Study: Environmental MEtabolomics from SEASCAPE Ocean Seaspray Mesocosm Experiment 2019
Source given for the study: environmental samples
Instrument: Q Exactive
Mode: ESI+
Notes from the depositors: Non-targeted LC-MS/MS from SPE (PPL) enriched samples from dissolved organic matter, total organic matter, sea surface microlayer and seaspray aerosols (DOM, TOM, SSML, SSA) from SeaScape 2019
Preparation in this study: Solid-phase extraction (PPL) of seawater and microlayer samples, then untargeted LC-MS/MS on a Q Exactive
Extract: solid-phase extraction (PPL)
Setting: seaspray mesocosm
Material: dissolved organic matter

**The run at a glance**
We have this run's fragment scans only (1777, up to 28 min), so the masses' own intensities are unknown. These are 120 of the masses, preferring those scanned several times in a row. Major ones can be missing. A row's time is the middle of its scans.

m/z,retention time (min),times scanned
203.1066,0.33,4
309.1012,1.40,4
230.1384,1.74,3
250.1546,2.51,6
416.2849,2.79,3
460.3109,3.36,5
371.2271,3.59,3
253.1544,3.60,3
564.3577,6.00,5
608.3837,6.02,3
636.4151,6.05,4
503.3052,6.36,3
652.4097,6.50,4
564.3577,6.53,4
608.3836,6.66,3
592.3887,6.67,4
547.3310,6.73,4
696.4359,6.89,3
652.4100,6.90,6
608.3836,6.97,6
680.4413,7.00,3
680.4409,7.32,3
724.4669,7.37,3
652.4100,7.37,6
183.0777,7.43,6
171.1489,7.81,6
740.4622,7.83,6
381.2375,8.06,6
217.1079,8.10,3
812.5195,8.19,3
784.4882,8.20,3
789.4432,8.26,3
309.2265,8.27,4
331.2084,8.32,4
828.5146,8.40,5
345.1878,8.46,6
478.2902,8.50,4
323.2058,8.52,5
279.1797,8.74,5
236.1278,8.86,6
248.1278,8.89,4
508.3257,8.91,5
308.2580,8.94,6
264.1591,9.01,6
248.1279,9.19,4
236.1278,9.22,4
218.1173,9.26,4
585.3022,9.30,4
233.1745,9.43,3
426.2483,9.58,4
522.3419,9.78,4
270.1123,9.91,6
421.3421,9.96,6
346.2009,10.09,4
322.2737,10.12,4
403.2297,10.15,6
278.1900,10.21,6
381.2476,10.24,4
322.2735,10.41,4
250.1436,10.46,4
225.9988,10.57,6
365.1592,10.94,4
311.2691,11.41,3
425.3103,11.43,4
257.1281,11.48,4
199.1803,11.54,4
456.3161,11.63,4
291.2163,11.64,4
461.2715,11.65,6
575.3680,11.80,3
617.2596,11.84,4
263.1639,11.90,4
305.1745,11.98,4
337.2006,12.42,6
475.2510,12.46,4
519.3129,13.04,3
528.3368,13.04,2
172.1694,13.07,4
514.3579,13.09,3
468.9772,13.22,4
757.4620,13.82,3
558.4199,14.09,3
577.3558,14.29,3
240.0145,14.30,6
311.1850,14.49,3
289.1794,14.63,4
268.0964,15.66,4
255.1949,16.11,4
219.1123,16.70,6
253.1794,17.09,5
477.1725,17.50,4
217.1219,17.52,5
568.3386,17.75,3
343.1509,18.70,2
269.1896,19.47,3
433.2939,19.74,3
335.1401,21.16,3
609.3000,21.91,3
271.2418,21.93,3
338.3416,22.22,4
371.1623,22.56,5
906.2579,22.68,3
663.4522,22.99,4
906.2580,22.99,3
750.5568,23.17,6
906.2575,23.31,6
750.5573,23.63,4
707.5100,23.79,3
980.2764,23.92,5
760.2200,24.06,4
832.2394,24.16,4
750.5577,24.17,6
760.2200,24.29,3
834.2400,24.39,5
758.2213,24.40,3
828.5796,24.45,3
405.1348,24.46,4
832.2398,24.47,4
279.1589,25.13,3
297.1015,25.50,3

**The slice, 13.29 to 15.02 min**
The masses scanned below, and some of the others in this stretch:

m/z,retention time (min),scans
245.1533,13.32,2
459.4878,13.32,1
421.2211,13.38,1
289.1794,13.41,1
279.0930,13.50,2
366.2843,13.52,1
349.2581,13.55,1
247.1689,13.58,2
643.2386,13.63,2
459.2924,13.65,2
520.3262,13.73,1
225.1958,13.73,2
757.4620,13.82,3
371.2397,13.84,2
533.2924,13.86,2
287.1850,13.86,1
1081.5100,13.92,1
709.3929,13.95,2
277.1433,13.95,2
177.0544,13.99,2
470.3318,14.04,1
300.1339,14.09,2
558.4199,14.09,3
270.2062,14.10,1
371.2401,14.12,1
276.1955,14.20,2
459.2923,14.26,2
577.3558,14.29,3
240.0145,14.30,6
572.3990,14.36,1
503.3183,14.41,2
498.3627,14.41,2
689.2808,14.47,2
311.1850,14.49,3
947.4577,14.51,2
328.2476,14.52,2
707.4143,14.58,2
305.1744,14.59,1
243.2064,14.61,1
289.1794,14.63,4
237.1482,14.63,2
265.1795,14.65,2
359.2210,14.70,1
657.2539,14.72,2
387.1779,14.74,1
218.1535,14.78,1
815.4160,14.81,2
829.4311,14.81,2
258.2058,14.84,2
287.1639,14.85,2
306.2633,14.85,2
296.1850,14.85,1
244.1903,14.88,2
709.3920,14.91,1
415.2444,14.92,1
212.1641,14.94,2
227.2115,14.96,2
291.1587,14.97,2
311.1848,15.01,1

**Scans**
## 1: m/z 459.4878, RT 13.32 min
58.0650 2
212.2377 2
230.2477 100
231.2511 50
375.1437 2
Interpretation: Tentative composition C28H63N2O2+.
Annotated peaks:
230.2477: C14H32NO+

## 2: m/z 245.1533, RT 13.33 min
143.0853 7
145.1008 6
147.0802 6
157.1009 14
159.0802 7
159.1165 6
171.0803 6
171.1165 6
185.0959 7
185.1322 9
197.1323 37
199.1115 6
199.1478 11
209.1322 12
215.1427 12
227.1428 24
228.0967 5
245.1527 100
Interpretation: Composition C16H21O2+; not identified further.
Annotated peaks:
245.1527: precursor
227.1428: C16H19O+ loss of H2O
215.1427: C15H19O+ loss of CH2O
209.1322: C16H17+ loss of 2 H2O
199.1478: C15H19+ loss of CH2O2
199.1115: C14H15O+ loss of C2H6O
197.1323: C15H17+ loss of CH4O2
185.1322: C14H17+ loss of C2H4O2
185.0959: C13H13O+ loss of C3H8O
171.1165: C13H15+ loss of C3H6O2
171.0803: C12H11O+ loss of C4H10O
159.1165: C12H15+ loss of C4H6O2
159.0802: C11H11O+ loss of C5H10O
157.1009: C12H13+ loss of C4H8O2
147.0802: C10H11O+ loss of C6H10O
145.1008: C11H13+
143.0853: C11H11+

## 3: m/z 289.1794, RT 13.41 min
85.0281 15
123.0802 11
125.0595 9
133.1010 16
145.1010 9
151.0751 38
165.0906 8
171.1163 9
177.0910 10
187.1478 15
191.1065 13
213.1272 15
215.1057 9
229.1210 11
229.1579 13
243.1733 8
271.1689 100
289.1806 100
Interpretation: Composition C18H25O3+; not identified further.
Annotated peaks:
289.1806: precursor
271.1689: C18H23O2+ loss of H2O
243.1733: C17H23O+ loss of CH2O2
229.1579: C16H21O+ loss of C2H4O2
229.1210: C15H17O2+ loss of C3H8O
215.1057: C14H15O2+ loss of C4H10O
213.1272: C15H17O+ loss of C3H8O2
191.1065: C12H15O2+ loss of C6H10O
187.1478: C14H19+
177.0910: C11H13O2+
171.1163: C13H15+
165.0906: C10H13O2+
151.0751: C9H11O2+
145.1010: C11H13+
133.1010: C10H13+
125.0595: C7H9O2+
123.0802: C8H11O+
85.0281: C4H5O2+

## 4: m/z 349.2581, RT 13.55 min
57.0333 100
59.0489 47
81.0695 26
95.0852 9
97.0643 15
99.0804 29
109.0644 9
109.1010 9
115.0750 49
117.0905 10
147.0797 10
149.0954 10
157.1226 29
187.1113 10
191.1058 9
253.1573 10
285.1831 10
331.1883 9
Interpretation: Composition C18H37O6+; not identified further.
Annotated peaks:
191.1058: C12H15O2+
187.1113: C13H15O+
157.1226: C9H17O2+
149.0954: C10H13O+
147.0797: C10H11O+
117.0905: C6H13O2+
115.0750: C6H11O2+
109.1010: C8H13+
109.0644: C7H9O+
99.0804: C6H11O+
97.0643: C6H9O+
95.0852: C7H11+
81.0695: C6H9+
59.0489: C3H7O+
57.0333: C3H5O+

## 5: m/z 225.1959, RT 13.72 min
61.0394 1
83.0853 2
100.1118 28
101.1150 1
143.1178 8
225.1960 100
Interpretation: C13H24N2O, seen as [M+H]+; assigned to Dicyclohexylurea, O=C(NC1CCCCC1)NC1CCCCC1.
Annotated peaks:
225.1960: precursor
143.1178: C7H15N2O+ loss of C6H10
100.1118: C6H14N+
83.0853: C6H11+
Structure candidates for C13H24N2O [M+H]+, most likely first:
Dicyclohexylurea, O=C(NC1CCCCC1)NC1CCCCC1, p=0.98
something else, p=0.02

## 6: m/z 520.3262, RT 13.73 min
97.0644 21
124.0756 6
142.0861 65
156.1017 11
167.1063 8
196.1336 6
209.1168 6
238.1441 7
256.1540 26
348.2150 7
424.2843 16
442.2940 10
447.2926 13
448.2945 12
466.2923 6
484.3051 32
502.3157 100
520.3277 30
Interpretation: Composition C29H46NO7+; not identified further.
Annotated peaks:
520.3277: precursor
502.3157: C29H44NO6+ loss of H2O
484.3051: C29H42NO5+ loss of 2 H2O
442.2940: C27H40NO4+ loss of C2H6O3
424.2843: C27H38NO3+
348.2150: C20H30NO4+
256.1540: C13H22NO4+
238.1441: C13H20NO3+
209.1168: C12H17O3+
196.1336: C11H18NO2+
167.1063: C10H15O2+
156.1017: C8H14NO2+
142.0861: C7H12NO2+
124.0756: C7H10NO+
97.0644: C6H9O+

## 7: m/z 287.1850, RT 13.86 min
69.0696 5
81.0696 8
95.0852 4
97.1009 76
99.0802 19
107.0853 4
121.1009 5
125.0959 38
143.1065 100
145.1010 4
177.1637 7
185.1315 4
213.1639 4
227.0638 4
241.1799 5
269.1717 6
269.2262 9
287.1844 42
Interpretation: Composition C15H27O5+; not identified further.
Annotated peaks:
287.1844: precursor
241.1799: C14H25O3+ loss of CH2O2
177.1637: C13H21+
143.1065: C8H15O2+
125.0959: C8H13O+
121.1009: C9H13+
99.0802: C6H11O+
97.1009: C7H13+
95.0852: C7H11+
81.0696: C6H9+
69.0696: C5H9+

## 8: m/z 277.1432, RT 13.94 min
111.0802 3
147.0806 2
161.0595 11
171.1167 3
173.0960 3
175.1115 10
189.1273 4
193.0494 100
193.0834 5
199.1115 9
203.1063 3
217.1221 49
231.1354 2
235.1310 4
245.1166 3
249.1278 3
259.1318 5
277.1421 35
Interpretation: Composition C16H21O4+; not identified further.
Annotated peaks:
277.1421: precursor
259.1318: C16H19O3+ loss of H2O
217.1221: C14H17O2+ loss of C2H4O2
199.1115: C14H15O+ loss of C2H6O3
193.0494: C10H9O4+ loss of C6H12
189.1273: C13H17O+ loss of C3H4O3
175.1115: C12H15O+
161.0595: C10H9O2+

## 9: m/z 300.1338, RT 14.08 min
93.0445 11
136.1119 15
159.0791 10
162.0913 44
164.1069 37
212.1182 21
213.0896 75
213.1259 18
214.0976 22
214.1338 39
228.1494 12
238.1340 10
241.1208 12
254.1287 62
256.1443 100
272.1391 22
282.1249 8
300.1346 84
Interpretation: C16H18N3O3+; most likely C16H17N3O3 as [M+H]+. No structure assigned.
Annotated peaks:
300.1346: precursor
272.1391: C15H18N3O2+ loss of CO
256.1443: C15H18N3O+ loss of CO2
254.1287: C15H16N3O+ loss of CH2O2
238.1340: C15H16N3+ loss of CH2O3
228.1494: C14H18N3+ loss of C2O3
214.1338: C13H16N3+ loss of C3H2O3
214.0976: C12H12N3O+ loss of C4H6O2
213.0896: C14H13O2+ loss of C2H5N3O
212.1182: C13H14N3+ loss of C3H4O3
164.1069: C10H14NO+
162.0913: C10H12NO+
136.1119: C9H14N+
93.0445: C5H5N2+

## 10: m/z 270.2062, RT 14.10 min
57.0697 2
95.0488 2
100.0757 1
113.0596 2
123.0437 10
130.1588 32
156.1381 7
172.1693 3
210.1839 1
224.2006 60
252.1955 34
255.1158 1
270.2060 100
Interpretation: C15H28NO3+; most likely C15H27NO3 as [M+H]+. No structure assigned.
Annotated peaks:
270.2060: precursor
252.1955: C15H26NO2+ loss of H2O
224.2006: C14H26NO+ loss of CH2O2
172.1693: C10H22NO+ loss of C5H6O2
156.1381: C9H18NO+
130.1588: C8H20N+
123.0437: C7H7O2+

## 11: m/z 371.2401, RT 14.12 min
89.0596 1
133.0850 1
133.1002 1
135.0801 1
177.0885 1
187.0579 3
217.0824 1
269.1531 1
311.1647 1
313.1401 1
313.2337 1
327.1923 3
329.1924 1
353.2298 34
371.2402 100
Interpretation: C18H36NaO6+; most likely C18H36O6 as [M+Na]+. No structure assigned.
Annotated peaks:
371.2402: precursor
353.2298: C18H34NaO5+ loss of H2O
187.0579: C6H12NaO5+

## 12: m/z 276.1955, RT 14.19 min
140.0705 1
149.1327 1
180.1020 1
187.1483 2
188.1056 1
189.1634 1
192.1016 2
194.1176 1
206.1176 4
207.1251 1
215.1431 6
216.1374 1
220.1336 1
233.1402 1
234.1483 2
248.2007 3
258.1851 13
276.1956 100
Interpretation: Composition C17H26NO2+; not identified further.
Annotated peaks:
276.1956: precursor
258.1851: C17H24NO+ loss of H2O
248.2007: C16H26NO+ loss of CO
234.1483: C14H20NO2+ loss of C3H6
220.1336: C13H18NO2+ loss of C4H8
216.1374: C14H18NO+ loss of C3H8O
215.1431: C15H19O+ loss of C2H7NO
206.1176: C12H16NO2+ loss of C5H10
194.1176: C11H16NO2+ loss of C6H10
192.1016: C11H14NO2+ loss of C6H12
189.1634: C14H21+ loss of C3H5NO2
188.1056: C12H14NO+ loss of C5H12O
187.1483: C14H19+ loss of C3H7NO2
180.1020: C10H14NO2+ loss of C7H12
140.0705: C7H10NO2+

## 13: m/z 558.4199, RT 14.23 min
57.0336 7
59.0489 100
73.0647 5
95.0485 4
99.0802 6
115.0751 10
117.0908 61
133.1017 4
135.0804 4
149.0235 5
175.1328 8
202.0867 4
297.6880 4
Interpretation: C27H56O10, seen as [M+NH4]+; assigned to PPG (9), CC(O)COC(C)COC(C)COC(C)COC(C)COC(C)COC(C)COC(C)COC(C)CO.
Annotated peaks:
175.1328: C9H19O3+
149.0235: C8H5O3+
117.0908: C6H13O2+
115.0751: C6H11O2+
99.0802: C6H11O+
73.0647: C4H9O+
59.0489: C3H7O+
57.0336: C3H5O+
Structure candidates for C27H56O10 [M+NH4]+, most likely first:
PPG (9), CC(O)COC(C)COC(C)COC(C)COC(C)COC(C)COC(C)COC(C)COC(C)CO, p=0.96
something else, p=0.04

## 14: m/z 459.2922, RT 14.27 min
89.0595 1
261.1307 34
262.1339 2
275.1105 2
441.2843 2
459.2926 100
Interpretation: C22H44NaO8+; most likely C22H44O8 as [M+Na]+. No structure assigned.
Annotated peaks:
459.2926: precursor
261.1307: C10H22NaO6+

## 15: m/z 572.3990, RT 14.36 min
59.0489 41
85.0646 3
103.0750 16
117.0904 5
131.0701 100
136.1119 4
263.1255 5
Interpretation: C27H58NO11+; most likely C27H54O11 as [M+NH4]+. No structure assigned.
Annotated peaks:
131.0701: C6H11O3+
117.0904: C6H13O2+
103.0750: C5H11O2+
59.0489: C3H7O+
Structure candidates for C27H54O11 [M+NH4]+, most likely first:
CC(O)COC(C)COC(C)COC(C)COC(C)COC(C)COC(C)COC(C)COC(C)C(=O)O (in silico), p=0.10
CC(O)COC(C)COC(C)COC(C)C(=O)OC(C)COC(C)COC(C)COC(C)COC(C)CO, p=0.08
CC(O)COC(C)COC(C)COC(C)COC(C)COC(C)COC(C)COC(C)COCCC(=O)O, p=0.07
something else, p=0.75

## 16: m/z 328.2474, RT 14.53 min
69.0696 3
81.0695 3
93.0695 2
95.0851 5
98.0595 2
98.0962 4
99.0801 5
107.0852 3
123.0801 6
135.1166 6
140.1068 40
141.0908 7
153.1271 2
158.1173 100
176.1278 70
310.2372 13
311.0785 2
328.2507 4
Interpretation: Level 3: C18H33NO4 | [M+H]+ | CC(C)CC1NC(=O)CCCCCCCC(C)OC(=O)CC1O or isomer.
Annotated peaks:
328.2507: precursor
310.2372: C18H32NO3+ loss of H2O
176.1278: C8H18NO3+
158.1173: C8H16NO2+
140.1068: C8H14NO+
135.1166: C10H15+
123.0801: C8H11O+
107.0852: C8H11+

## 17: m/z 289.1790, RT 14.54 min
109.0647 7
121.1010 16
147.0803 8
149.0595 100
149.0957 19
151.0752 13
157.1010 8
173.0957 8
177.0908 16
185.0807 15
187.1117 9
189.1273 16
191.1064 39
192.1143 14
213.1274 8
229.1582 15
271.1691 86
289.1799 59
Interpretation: Composition C18H25O3+; not identified further.
Annotated peaks:
289.1799: precursor
271.1691: C18H23O2+ loss of H2O
229.1582: C16H21O+ loss of C2H4O2
213.1274: C15H17O+ loss of C3H8O2
192.1143: C12H16O2+•
191.1064: C12H15O2+ loss of C6H10O
189.1273: C13H17O+
187.1117: C13H15O+
177.0908: C11H13O2+
173.0957: C12H13O+
157.1010: C12H13+
151.0752: C9H11O2+
149.0957: C10H13O+
149.0595: C9H9O2+
147.0803: C10H11O+
121.1010: C9H13+
109.0647: C7H9O+

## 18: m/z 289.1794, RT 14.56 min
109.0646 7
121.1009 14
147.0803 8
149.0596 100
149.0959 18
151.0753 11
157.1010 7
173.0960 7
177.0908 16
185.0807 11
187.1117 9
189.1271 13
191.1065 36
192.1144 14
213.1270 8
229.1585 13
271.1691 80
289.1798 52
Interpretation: Composition C18H25O3+; not identified further.
Annotated peaks:
289.1798: precursor
271.1691: C18H23O2+ loss of H2O
229.1585: C16H21O+ loss of C2H4O2
213.1270: C15H17O+ loss of C3H8O2
192.1144: C12H16O2+•
191.1065: C12H15O2+ loss of C6H10O
189.1271: C13H17O+
187.1117: C13H15O+
177.0908: C11H13O2+
173.0960: C12H13O+
157.1010: C12H13+
151.0753: C9H11O2+
149.0959: C10H13O+
149.0596: C9H9O2+
147.0803: C10H11O+
121.1009: C9H13+
109.0646: C7H9O+

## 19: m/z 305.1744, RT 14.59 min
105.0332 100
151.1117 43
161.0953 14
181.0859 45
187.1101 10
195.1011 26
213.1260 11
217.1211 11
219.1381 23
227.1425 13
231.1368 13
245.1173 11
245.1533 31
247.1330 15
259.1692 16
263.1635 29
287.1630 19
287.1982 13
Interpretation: Composition C18H25O4+; not identified further.
Annotated peaks:
287.1630: C18H23O3+ loss of H2O
263.1635: C16H23O3+ loss of C2H2O
259.1692: C17H23O2+ loss of CH2O2
247.1330: C15H19O3+ loss of C3H6O
245.1533: C16H21O2+ loss of C2H4O2
245.1173: C15H17O3+ loss of C3H8O
231.1368: C15H19O2+ loss of C3H6O2
227.1425: C16H19O+ loss of C2H6O3
219.1381: C14H19O2+ loss of C4H6O2
217.1211: C14H17O2+ loss of C4H8O2
213.1260: C15H17O+ loss of C3H8O3
195.1011: C11H15O3+
181.0859: C10H13O3+
161.0953: C11H13O+
151.1117: C10H15O+
105.0332: C7H5O+

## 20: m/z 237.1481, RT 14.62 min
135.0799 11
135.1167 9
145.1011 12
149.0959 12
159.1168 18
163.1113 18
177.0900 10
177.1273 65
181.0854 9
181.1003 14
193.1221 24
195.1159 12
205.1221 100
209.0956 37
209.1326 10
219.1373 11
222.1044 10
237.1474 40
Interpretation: Composition C14H21O3+; not identified further.
Annotated peaks:
237.1474: precursor
219.1373: C14H19O2+ loss of H2O
205.1221: C13H17O2+ loss of CH4O
193.1221: C12H17O2+ loss of C2H4O
181.0854: C10H13O3+ loss of C4H8
177.1273: C12H17O+ loss of C2H4O2
177.0900: C11H13O2+ loss of C3H8O
163.1113: C11H15O+ loss of C3H6O2
159.1168: C12H15+ loss of C2H6O3
149.0959: C10H13O+ loss of C4H8O2
145.1011: C11H13+ loss of C3H8O3
135.1167: C10H15+
135.0799: C9H11O+

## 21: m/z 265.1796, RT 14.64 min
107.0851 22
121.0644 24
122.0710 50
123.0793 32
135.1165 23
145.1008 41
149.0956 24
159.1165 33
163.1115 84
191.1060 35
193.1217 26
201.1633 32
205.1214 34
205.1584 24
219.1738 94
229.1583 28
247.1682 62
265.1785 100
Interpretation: Composition C16H25O3+; not identified further.
Annotated peaks:
265.1785: precursor
247.1682: C16H23O2+ loss of H2O
229.1583: C16H21O+ loss of 2 H2O
219.1738: C15H23O+ loss of CH2O2
205.1584: C14H21O+ loss of C2H4O2
205.1214: C13H17O2+ loss of C3H8O
201.1633: C15H21+ loss of CH2O2 + H2O
193.1217: C12H17O2+ loss of C4H8O
191.1060: C12H15O2+ loss of C4H10O
163.1115: C11H15O+
159.1165: C12H15+
149.0956: C10H13O+
145.1008: C11H13+
135.1165: C10H15+
123.0793: C8H11O+
121.0644: C8H9O+
107.0851: C8H11+
Structure candidates for C16H24O3 [M+H]+, most likely first:
dinor-OPDA, CCC=CCC1C(=O)C=CC1CCCCCC(=O)O, p=0.21
something else, p=0.79

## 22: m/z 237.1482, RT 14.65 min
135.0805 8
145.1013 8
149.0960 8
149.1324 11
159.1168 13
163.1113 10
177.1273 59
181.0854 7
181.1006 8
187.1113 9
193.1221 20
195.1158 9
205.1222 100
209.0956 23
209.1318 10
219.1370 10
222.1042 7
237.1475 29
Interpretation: Composition C14H21O3+; not identified further.
Annotated peaks:
237.1475: precursor
219.1370: C14H19O2+ loss of H2O
205.1222: C13H17O2+ loss of CH4O
193.1221: C12H17O2+ loss of C2H4O
187.1113: C13H15O+
181.0854: C10H13O3+ loss of C4H8
177.1273: C12H17O+ loss of C2H4O2
163.1113: C11H15O+ loss of C3H6O2
159.1168: C12H15+ loss of C2H6O3
149.1324: C11H17+ loss of C3H4O3
149.0960: C10H13O+ loss of C4H8O2
145.1013: C11H13+ loss of C3H8O3
135.0805: C9H11O+

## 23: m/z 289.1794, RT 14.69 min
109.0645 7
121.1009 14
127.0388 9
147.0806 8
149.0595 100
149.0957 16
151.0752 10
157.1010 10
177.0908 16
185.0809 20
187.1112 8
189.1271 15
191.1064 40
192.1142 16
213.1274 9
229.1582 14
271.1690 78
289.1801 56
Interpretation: Composition C18H25O3+; not identified further.
Annotated peaks:
289.1801: precursor
271.1690: C18H23O2+ loss of H2O
229.1582: C16H21O+ loss of C2H4O2
213.1274: C15H17O+ loss of C3H8O2
192.1142: C12H16O2+•
191.1064: C12H15O2+ loss of C6H10O
189.1271: C13H17O+
187.1112: C13H15O+
177.0908: C11H13O2+
157.1010: C12H13+
151.0752: C9H11O2+
149.0957: C10H13O+
149.0595: C9H9O2+
147.0806: C10H11O+
127.0388: C6H7O3+
121.1009: C9H13+
109.0645: C7H9O+

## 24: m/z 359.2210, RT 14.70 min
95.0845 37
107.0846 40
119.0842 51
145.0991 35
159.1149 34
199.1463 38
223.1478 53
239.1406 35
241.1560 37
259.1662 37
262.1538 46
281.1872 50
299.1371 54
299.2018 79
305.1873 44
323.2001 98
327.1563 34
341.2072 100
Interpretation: Composition C22H31O4+; not identified further.

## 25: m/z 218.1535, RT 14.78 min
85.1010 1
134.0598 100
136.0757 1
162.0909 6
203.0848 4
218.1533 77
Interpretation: Composition C14H20NO+; not identified further.
Annotated peaks:
218.1533: precursor
162.0909: C10H12NO+ loss of C4H8
134.0598: C8H8NO+ loss of C6H12

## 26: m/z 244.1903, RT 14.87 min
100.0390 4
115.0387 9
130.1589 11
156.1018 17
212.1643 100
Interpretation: C13H26NO3+; most likely C13H25NO3 as [M+H]+. No structure assigned.
Annotated peaks:
212.1643: C12H22NO2+ loss of CH4O
156.1018: C8H14NO2+ loss of C5H12O
130.1589: C8H20N+
115.0387: C5H7O3+
100.0390: C4H6NO2+
Structure candidates for C13H25NO3 [M+H]+, most likely first:
methyl 4-[bis(2-methylpropyl)amino]-4-oxobutanoate, COC(=O)CCC(=O)N(CC(C)C)CC(C)C, p=0.24
CCCCN(CCCC)C(=O)CCC(=O)OC (in silico), p=0.15
something else, p=0.61

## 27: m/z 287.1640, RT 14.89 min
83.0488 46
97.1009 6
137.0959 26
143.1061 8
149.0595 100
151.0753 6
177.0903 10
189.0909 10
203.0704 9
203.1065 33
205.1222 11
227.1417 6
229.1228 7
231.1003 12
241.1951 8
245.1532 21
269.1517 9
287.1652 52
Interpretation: Composition C18H23O3+; not identified further.
Annotated peaks:
287.1652: precursor
245.1532: C16H21O2+ loss of C2H2O
231.1003: C14H15O3+ loss of C4H8
227.1417: C16H19O+ loss of C2H4O2
205.1222: C13H17O2+ loss of C5H6O
203.1065: C13H15O2+ loss of C5H8O
203.0704: C12H11O3+ loss of C6H12
189.0909: C12H13O2+ loss of C6H10O
177.0903: C11H13O2+
151.0753: C9H11O2+
149.0595: C9H9O2+
143.1061: C8H15O2+
137.0959: C9H13O+
97.1009: C7H13+
83.0488: C5H7O+

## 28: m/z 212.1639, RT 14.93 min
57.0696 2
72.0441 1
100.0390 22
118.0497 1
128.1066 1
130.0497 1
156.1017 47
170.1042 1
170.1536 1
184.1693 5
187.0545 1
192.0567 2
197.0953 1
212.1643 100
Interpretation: Composition C12H22NO2+; not identified further.
Annotated peaks:
212.1643: precursor
184.1693: C11H22NO+ loss of CO
156.1017: C8H14NO2+ loss of C4H8
100.0390: C4H6NO2+
57.0696: C4H9+

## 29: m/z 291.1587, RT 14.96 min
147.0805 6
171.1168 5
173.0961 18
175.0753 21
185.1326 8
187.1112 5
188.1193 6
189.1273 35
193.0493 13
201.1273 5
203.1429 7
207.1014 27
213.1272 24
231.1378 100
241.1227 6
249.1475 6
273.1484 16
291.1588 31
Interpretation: Composition C17H23O4+; not identified further.
Annotated peaks:
291.1588: precursor
273.1484: C17H21O3+ loss of H2O
249.1475: C15H21O3+ loss of C2H2O
231.1378: C15H19O2+ loss of C2H4O2
213.1272: C15H17O+ loss of C2H6O3
207.1014: C12H15O3+ loss of C5H8O
203.1429: C14H19O+ loss of C3H4O3
201.1273: C14H17O+ loss of C3H6O3
193.0493: C10H9O4+ loss of C7H14
189.1273: C13H17O+
187.1112: C13H15O+
185.1326: C14H17+
175.0753: C11H11O2+
173.0961: C12H13O+
171.1168: C13H15+
147.0805: C10H11O+

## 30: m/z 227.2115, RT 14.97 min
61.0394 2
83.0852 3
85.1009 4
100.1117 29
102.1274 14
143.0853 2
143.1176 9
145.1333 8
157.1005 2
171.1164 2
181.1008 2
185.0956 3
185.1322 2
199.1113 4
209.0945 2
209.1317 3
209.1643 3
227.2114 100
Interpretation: C13H27N2O+; most likely C13H26N2O as [M+H]+. No structure assigned.
Annotated peaks:
227.2114: precursor
145.1333: C7H17N2O+ loss of C6H10
143.1176: C7H15N2O+ loss of C6H12
102.1274: C6H16N+
100.1117: C6H14N+
85.1009: C6H13+
83.0852: C6H11+
Structure candidates for C13H26N2O [M+H]+, most likely first:
1-cyclohexyl-3-(3-methylpentan-2-yl)urea, CCC(C)C(C)NC(=O)NC1CCCCC1, p=0.09
1-cyclohexyl-3-(3,3-dimethylbutan-2-yl)urea, CC(NC(=O)NC1CCCCC1)C(C)(C)C, p=0.06
something else, p=0.85

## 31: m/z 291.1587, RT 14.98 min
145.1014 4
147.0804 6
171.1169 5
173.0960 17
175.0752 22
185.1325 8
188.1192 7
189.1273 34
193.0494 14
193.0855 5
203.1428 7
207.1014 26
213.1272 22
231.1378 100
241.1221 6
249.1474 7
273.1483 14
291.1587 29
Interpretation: Composition C17H23O4+; not identified further.
Annotated peaks:
291.1587: precursor
273.1483: C17H21O3+ loss of H2O
249.1474: C15H21O3+ loss of C2H2O
241.1221: C16H17O2+
231.1378: C15H19O2+ loss of C2H4O2
213.1272: C15H17O+ loss of C2H6O3
207.1014: C12H15O3+ loss of C5H8O
203.1428: C14H19O+ loss of C3H4O3
193.0855: C11H13O3+ loss of C6H10O
193.0494: C10H9O4+ loss of C7H14
189.1273: C13H17O+
185.1325: C14H17+
175.0752: C11H11O2+
173.0960: C12H13O+
171.1169: C13H15+
147.0804: C10H11O+
145.1014: C11H13+

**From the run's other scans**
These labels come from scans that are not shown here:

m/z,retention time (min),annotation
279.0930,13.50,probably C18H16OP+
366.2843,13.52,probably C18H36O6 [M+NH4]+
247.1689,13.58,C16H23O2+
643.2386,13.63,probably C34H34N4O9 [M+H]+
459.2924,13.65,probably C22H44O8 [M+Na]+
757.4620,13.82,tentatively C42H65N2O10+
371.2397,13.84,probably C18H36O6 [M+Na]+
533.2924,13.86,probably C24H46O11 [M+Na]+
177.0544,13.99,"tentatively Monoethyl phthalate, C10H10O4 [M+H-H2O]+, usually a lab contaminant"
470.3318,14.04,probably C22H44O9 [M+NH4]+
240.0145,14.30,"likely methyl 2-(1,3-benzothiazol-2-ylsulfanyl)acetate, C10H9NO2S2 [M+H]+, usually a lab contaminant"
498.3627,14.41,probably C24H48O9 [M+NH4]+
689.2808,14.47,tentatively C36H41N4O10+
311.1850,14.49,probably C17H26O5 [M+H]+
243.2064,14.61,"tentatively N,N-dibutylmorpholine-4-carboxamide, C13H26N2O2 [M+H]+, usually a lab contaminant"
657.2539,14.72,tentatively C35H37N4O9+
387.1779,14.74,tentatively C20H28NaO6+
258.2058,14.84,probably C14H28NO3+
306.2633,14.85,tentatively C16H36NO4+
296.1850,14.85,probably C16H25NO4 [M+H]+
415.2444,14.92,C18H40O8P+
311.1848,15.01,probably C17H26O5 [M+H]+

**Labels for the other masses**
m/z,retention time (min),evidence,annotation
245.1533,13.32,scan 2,C16H21O2+
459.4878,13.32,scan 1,tentatively C28H63N2O2+
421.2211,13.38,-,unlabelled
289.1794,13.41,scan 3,C18H25O3+
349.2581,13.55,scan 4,C18H37O6+
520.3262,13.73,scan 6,C29H46NO7+
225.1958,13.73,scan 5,"Dicyclohexylurea, C13H24N2O [M+H]+, usually a lab contaminant"
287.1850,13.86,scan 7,C15H27O5+
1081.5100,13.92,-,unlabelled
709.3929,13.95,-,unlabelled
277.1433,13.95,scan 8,C16H21O4+
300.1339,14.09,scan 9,probably C16H17N3O3 [M+H]+
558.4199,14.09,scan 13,"PPG (9), C27H56O10 [M+NH4]+, usually a lab contaminant"
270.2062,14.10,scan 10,probably C15H27NO3 [M+H]+
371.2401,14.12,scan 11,probably C18H36O6 [M+Na]+
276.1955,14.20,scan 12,C17H26NO2+
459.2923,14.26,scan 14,probably C22H44O8 [M+Na]+
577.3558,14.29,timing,probably [M+Na]+ of the molecule that gives 572.3990 (C27H54O11)
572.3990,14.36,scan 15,probably C27H54O11 [M+NH4]+
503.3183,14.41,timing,probably [M+Na]+ of the molecule that gives 498.3627 (C24H48O9)
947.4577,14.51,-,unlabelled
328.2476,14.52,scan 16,"tentatively CC(C)CC1NC(=O)CCCCCCCC(C)OC(=O)CC1O or an isomer, C18H33NO4 [M+H]+"
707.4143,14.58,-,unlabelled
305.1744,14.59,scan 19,C18H25O4+
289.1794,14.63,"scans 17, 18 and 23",C18H25O3+
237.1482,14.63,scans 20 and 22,C14H21O3+
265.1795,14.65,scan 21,C16H25O3+
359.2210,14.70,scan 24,probably C22H31O4+
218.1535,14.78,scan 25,C14H20NO+
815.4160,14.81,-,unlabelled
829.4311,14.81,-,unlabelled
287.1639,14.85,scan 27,C18H23O3+
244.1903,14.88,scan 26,probably C13H25NO3 [M+H]+
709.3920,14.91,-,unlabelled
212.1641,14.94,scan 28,C12H22NO2+
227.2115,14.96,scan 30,probably C13H26N2O [M+H]+
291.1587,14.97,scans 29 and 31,C17H23O4+

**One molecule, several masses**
- At 14.36 min, 2 masses probably come from one molecule, C27H54O11: 572.3990 [M+NH4]+ and 577.3558 [M+Na]+.
- At 14.41 min, 2 masses probably come from one molecule, C24H48O9: 498.3627 [M+NH4]+ and 503.3183 [M+Na]+.